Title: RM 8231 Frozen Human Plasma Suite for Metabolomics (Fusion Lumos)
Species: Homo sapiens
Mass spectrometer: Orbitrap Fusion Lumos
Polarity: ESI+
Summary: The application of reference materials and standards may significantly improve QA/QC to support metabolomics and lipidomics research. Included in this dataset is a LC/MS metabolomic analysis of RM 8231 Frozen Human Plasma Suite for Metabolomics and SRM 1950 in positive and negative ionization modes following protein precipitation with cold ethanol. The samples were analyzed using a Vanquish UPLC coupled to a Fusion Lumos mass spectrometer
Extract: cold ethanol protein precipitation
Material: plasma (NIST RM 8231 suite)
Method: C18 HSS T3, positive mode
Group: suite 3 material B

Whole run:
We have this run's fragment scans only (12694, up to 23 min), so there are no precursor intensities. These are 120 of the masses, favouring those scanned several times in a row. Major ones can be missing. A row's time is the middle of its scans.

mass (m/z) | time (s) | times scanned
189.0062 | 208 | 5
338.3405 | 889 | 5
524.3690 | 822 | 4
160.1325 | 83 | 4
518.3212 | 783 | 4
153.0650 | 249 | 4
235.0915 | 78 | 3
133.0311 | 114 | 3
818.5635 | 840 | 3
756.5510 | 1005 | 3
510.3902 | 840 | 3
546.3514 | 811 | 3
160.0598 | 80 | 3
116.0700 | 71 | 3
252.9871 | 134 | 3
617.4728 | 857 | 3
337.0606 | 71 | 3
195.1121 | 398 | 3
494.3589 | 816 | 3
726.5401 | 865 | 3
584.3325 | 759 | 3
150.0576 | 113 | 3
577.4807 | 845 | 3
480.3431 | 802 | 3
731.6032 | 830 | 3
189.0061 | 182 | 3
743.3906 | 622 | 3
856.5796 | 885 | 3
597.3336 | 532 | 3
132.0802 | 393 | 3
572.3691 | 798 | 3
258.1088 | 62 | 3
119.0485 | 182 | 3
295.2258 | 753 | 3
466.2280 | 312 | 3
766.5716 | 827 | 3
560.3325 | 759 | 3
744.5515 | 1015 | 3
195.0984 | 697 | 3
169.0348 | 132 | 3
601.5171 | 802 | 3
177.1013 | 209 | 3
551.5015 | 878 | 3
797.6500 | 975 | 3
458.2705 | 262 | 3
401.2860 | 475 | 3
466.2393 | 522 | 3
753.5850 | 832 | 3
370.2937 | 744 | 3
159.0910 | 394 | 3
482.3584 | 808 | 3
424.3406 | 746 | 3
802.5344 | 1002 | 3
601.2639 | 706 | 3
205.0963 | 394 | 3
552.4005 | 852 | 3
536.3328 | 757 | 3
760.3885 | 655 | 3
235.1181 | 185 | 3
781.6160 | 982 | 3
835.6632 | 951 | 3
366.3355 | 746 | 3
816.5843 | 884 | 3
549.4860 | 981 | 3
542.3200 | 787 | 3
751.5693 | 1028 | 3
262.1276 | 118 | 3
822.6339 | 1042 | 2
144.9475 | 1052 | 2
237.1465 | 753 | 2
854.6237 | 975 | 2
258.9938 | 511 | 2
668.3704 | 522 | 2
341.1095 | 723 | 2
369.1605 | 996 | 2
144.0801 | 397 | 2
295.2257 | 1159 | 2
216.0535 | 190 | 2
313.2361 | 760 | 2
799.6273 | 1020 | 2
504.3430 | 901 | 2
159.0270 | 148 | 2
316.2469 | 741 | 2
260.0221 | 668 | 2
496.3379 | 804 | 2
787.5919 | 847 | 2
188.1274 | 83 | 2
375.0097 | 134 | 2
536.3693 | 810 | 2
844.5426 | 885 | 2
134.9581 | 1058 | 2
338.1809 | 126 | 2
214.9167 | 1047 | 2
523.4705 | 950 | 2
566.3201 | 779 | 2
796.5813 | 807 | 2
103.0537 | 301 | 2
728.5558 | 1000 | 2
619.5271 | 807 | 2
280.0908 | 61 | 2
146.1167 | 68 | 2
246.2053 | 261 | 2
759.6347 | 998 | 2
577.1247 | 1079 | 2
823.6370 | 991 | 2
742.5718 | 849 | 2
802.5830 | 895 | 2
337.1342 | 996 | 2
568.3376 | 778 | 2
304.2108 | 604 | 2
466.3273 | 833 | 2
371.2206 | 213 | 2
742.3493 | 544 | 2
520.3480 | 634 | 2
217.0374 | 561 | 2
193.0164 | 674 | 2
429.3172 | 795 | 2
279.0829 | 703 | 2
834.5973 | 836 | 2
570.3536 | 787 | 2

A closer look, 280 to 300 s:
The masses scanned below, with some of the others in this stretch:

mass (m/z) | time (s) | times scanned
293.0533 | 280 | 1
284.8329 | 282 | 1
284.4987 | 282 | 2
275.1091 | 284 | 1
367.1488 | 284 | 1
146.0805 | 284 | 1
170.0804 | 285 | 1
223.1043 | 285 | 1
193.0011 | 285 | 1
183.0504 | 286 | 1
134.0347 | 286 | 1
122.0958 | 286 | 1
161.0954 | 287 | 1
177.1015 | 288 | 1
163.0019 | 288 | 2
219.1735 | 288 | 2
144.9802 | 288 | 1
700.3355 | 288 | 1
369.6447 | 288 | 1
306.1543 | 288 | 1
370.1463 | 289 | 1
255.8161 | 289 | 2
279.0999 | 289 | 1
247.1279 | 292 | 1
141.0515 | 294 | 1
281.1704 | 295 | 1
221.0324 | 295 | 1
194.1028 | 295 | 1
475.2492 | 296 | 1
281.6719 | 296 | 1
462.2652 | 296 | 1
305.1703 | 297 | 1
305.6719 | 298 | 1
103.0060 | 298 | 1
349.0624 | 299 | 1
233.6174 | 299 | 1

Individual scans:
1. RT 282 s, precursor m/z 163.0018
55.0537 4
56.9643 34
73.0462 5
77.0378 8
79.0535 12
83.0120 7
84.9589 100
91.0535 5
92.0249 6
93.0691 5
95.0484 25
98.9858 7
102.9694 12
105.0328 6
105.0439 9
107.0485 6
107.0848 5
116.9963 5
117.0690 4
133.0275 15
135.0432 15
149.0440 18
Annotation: Probably not a sample metabolite as such: calcium adduct ion, CaC2H7N2O4+. Estimated probability 0.62.

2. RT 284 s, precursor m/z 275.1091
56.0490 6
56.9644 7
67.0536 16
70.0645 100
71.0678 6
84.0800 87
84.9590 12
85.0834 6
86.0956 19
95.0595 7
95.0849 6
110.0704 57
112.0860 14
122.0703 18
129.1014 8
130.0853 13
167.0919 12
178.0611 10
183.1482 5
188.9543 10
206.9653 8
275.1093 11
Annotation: Small ions: 122.0703 C6H8N3+, 110.0704 C5H8N3+, 86.0956 C5H12N+, 84.0800 C5H10N+, 70.0645 C4H8N+. Commonly read as 110.0704 (histidine immonium), 86.0956 (leucine or isoleucine immonium), 84.0800 (lysine or pipecolate immonium), though other structures fit. Formula candidates: C8H15N6O5+, score 0.15.

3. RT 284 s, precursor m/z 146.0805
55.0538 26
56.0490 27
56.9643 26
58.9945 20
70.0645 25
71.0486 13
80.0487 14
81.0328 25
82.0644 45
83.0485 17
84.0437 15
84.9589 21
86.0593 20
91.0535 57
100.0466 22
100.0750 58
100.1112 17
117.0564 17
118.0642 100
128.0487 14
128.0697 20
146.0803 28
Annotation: Neutral losses: H2O to 128.0697, CH2O2 to 100.0750, C2H4O2 to 86.0593, CH2O2 + H2O to 82.0644. Ion formula probably C6H12NO3+.

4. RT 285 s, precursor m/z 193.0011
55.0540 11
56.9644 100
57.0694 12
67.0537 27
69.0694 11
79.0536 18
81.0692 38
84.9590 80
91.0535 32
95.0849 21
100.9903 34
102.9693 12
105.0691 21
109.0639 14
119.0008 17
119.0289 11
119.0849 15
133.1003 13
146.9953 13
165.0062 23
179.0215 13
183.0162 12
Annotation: Probably not a sample metabolite as such: calcium adduct ion, CaC4H9O6+. Estimated probability 0.77.

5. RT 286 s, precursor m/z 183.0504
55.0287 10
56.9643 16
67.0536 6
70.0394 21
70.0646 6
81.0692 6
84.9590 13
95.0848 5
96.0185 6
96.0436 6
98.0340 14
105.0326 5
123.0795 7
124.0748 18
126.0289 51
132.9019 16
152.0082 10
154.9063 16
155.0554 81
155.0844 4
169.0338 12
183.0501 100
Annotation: Neutral losses: CO to 155.0554, CH5N to 152.0082. Tentatively 1-methyluric acid, Cn1c(=O)[nH]c2[nH]c(=O)[nH]c2c1=O (C6H6N4O3, [M+H]+). Estimated probability 0.52. Likely class: Imidazopyrimidines.
Possible structures for C6H6N4O3 [M+H]+ (probability):
  0.52 1-methyluric acid, Cn1c(=O)[nH]c2[nH]c(=O)[nH]c2c1=O
  0.48 something else

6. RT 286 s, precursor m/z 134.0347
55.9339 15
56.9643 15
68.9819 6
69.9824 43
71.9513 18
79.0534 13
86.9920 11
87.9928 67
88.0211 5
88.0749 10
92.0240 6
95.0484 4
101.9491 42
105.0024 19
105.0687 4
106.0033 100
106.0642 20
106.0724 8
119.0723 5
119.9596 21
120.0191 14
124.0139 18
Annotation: Neutral losses: C2H4 to 106.0033, C2H6O to 87.9928. Small ions: 92.0240 C4H2N3+, 79.0534 C6H7+.

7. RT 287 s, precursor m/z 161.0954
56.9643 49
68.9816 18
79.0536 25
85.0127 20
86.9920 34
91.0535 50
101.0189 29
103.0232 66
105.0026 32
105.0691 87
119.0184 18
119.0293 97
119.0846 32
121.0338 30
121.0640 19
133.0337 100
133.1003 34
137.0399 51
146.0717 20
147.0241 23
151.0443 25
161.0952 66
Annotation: Neutral losses: CO to 133.1003, C2H2O to 119.0846. Ion formula C11H13O+; adduct and structure open. This scan alone may not settle the call. Some main peaks are unassigned, so the spectrum may be mixed.

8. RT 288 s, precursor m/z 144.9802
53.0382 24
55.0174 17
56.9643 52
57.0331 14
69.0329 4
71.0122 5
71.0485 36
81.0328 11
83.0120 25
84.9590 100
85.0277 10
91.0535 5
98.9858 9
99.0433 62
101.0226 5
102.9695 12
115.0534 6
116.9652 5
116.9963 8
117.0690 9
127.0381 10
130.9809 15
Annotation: Neutral losses: C2H2O to 102.9695, C2H4O2 to 84.9590. Small ions: 83.0120 C4H3O2+.

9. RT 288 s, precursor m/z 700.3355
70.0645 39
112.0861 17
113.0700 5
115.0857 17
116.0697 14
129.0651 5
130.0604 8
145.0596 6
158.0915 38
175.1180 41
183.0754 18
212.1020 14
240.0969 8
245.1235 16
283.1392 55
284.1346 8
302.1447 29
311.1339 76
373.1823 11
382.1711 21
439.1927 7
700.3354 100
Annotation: C27H46N11O11+; most likely C27H45N11O11 as [M+H]+. No structure assigned. Estimated probability 0.85. Likely class: Polypeptides.

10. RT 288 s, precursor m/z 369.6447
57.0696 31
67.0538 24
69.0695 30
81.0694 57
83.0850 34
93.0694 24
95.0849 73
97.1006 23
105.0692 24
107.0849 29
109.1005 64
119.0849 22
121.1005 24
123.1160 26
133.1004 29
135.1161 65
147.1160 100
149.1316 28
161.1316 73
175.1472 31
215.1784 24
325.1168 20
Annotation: Small ions: 161.1316 C12H17+, 147.1160 C11H15+, 135.1161 C10H15+, 109.1005 C8H13+, 95.0849 C7H11+.

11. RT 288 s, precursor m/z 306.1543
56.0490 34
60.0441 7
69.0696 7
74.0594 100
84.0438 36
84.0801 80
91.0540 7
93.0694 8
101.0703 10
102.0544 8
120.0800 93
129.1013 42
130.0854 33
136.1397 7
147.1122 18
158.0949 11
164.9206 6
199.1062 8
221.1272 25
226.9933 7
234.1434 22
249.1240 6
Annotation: Small ions: 129.1013 C6H13N2O+, 84.0801 C5H10N+, 84.0438 C4H6NO+, 74.0594 C3H8NO+, 56.0490 C3H6N+. Commonly read as 84.0801 (lysine or pipecolate immonium), 84.0438 (glutamate or glutamine fragment), though other structures fit. Formula candidates: C14H28NO2S2+, score 0.18.

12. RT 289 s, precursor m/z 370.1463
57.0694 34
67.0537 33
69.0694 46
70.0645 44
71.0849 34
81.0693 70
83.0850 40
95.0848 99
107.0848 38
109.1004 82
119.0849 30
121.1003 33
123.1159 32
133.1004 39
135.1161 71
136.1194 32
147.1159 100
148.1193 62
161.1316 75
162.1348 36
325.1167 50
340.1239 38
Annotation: Small ions: 161.1316 C12H17+, 147.1159 C11H15+, 135.1161 C10H15+, 109.1004 C8H13+, 95.0848 C7H11+.

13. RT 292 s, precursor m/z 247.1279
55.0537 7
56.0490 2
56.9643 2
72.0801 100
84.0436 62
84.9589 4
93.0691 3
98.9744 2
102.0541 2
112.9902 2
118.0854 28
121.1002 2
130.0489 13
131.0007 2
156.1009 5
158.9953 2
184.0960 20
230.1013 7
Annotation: Neutral losses: C5H7NO3 to 118.0854. Likely gamma-glutamylvaline, CC(C)C(NC(=O)CCC(N)C(=O)O)C(=O)O (C10H18N2O5, [M+H]+). Estimated probability 0.70. Likely class: Carboxylic acids and derivatives.
Possible structures for C10H18N2O5 [M+H]+ (probability):
  0.70 gamma-glutamylvaline, CC(C)C(NC(=O)CCC(N)C(=O)O)C(=O)O
  0.04 2-amino-5-[[(1S)-1-carboxybutyl]amino]-5-oxopentanoic acid, CCCC(NC(=O)CCC(N)C(=O)O)C(=O)O
  0.26 something else

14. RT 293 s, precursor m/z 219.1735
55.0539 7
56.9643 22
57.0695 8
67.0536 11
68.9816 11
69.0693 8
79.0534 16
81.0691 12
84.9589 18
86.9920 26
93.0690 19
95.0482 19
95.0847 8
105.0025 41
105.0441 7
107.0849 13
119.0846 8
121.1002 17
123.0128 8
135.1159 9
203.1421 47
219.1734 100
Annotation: C15H23O+; most likely C15H22O as [M+H]+. No structure assigned. Estimated probability 0.72.

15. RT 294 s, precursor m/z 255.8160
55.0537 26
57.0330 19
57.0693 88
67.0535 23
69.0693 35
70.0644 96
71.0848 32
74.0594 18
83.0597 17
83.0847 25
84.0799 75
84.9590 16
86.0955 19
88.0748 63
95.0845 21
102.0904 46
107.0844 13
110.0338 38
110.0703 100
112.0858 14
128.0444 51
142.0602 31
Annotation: Small ions: 55.0537 C4H7+.

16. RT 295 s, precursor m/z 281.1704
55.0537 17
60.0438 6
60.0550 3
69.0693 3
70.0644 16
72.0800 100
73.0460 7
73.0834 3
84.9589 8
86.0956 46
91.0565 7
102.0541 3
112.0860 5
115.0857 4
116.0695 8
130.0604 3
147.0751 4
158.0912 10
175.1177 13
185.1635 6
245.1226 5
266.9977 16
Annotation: Small ions: 158.0912 C6H12N3O2+, 86.0956 C5H12N+, 72.0800 C4H10N+, 70.0644 C4H8N+, 55.0537 C4H7+. Commonly read as 86.0956 (leucine or isoleucine immonium), 70.0644 (proline immonium), though other structures fit.

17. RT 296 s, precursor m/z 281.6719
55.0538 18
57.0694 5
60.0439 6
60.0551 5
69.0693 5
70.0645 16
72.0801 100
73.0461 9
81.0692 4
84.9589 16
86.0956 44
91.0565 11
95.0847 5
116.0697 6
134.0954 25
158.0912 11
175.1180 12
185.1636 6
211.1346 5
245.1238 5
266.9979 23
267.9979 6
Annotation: Small ions: 72.0801 C4H10N+, 70.0645 C4H8N+, 60.0439 C2H6NO+, 57.0694 C4H9+, 55.0538 C4H7+. Commonly read as 70.0645 (proline immonium), though other structures fit.

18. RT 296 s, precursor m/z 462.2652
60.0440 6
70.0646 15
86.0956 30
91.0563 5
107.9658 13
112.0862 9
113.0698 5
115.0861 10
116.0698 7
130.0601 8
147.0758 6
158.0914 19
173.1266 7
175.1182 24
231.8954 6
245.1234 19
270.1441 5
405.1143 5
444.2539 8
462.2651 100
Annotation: Neutral losses: H2O to 444.2539. Small ions: 158.0914 C6H12N3O2+, 115.0861 C5H11N2O+, 112.0862 C5H10N3+, 86.0956 C5H12N+, 70.0646 C4H8N+. Commonly read as 86.0956 (leucine or isoleucine immonium), 70.0646 (proline immonium), though other structures fit. Formula candidates: C18H36N7O7+, score 0.16.

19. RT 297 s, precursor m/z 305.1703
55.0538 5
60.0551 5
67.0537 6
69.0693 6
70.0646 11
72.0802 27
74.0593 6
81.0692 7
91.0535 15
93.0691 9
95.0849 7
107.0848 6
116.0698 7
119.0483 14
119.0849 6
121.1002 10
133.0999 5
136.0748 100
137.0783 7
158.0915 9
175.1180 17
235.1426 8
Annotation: Small ions: 158.0915 C6H12N3O2+, 121.1002 C9H13+, 91.0535 C7H7+, 72.0802 C4H10N+, 70.0646 C4H8N+.

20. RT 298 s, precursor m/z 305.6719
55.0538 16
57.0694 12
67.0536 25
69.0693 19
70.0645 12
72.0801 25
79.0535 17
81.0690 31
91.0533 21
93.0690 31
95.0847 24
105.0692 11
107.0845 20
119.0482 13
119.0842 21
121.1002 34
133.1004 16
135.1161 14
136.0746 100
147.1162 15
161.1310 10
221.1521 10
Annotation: Small ions: 95.0847 C7H11+, 93.0690 C7H9+, 81.0690 C6H9+, 72.0801 C4H10N+, 67.0536 C5H7+.

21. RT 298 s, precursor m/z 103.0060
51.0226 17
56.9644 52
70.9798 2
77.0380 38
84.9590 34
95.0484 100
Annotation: Reads as inorganic or metal-containing ion. This scan alone may not settle the call. Estimated probability 0.78.

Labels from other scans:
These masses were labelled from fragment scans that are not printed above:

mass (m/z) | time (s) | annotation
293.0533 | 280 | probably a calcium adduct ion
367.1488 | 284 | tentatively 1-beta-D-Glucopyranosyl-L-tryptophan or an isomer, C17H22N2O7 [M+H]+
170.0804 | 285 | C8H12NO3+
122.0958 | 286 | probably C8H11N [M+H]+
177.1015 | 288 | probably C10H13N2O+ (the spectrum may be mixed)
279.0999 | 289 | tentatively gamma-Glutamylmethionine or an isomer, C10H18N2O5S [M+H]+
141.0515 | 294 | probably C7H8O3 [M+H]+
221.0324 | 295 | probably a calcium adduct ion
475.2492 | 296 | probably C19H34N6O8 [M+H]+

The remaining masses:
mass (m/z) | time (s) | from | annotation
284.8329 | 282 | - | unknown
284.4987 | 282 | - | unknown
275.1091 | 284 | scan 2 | unknown
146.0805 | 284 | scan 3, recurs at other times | tentatively C6H12NO3+ (perhaps background, or a peak's tail)
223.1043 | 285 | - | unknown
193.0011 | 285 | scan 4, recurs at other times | probably a calcium adduct ion (perhaps background, or a peak's tail)
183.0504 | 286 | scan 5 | tentatively 1-methyluric acid, C6H6N4O3 [M+H]+
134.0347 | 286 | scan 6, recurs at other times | unknown (perhaps background, or a peak's tail)
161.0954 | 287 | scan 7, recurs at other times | probably C11H13O+ (the spectrum may be mixed) (perhaps background, or a peak's tail)
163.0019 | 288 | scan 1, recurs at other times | probably a calcium adduct ion (perhaps background, or a peak's tail)
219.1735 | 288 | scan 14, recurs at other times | probably C15H22O [M+H]+ (perhaps background, or a peak's tail)
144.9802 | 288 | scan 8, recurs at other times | unknown (perhaps background, or a peak's tail)
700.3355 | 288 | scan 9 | probably C27H45N11O11 [M+H]+
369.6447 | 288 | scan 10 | unknown
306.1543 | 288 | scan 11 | unknown
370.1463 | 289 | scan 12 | unknown
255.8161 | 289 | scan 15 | unknown
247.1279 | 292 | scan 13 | likely gamma-glutamylvaline, C10H18N2O5 [M+H]+
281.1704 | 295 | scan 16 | unknown
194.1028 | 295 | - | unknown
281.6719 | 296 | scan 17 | unknown
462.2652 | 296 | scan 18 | unknown
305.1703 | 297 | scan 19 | unknown
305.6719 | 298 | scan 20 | unknown
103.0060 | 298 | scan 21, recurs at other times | probably an inorganic or metal-containing ion (perhaps background, or a peak's tail)
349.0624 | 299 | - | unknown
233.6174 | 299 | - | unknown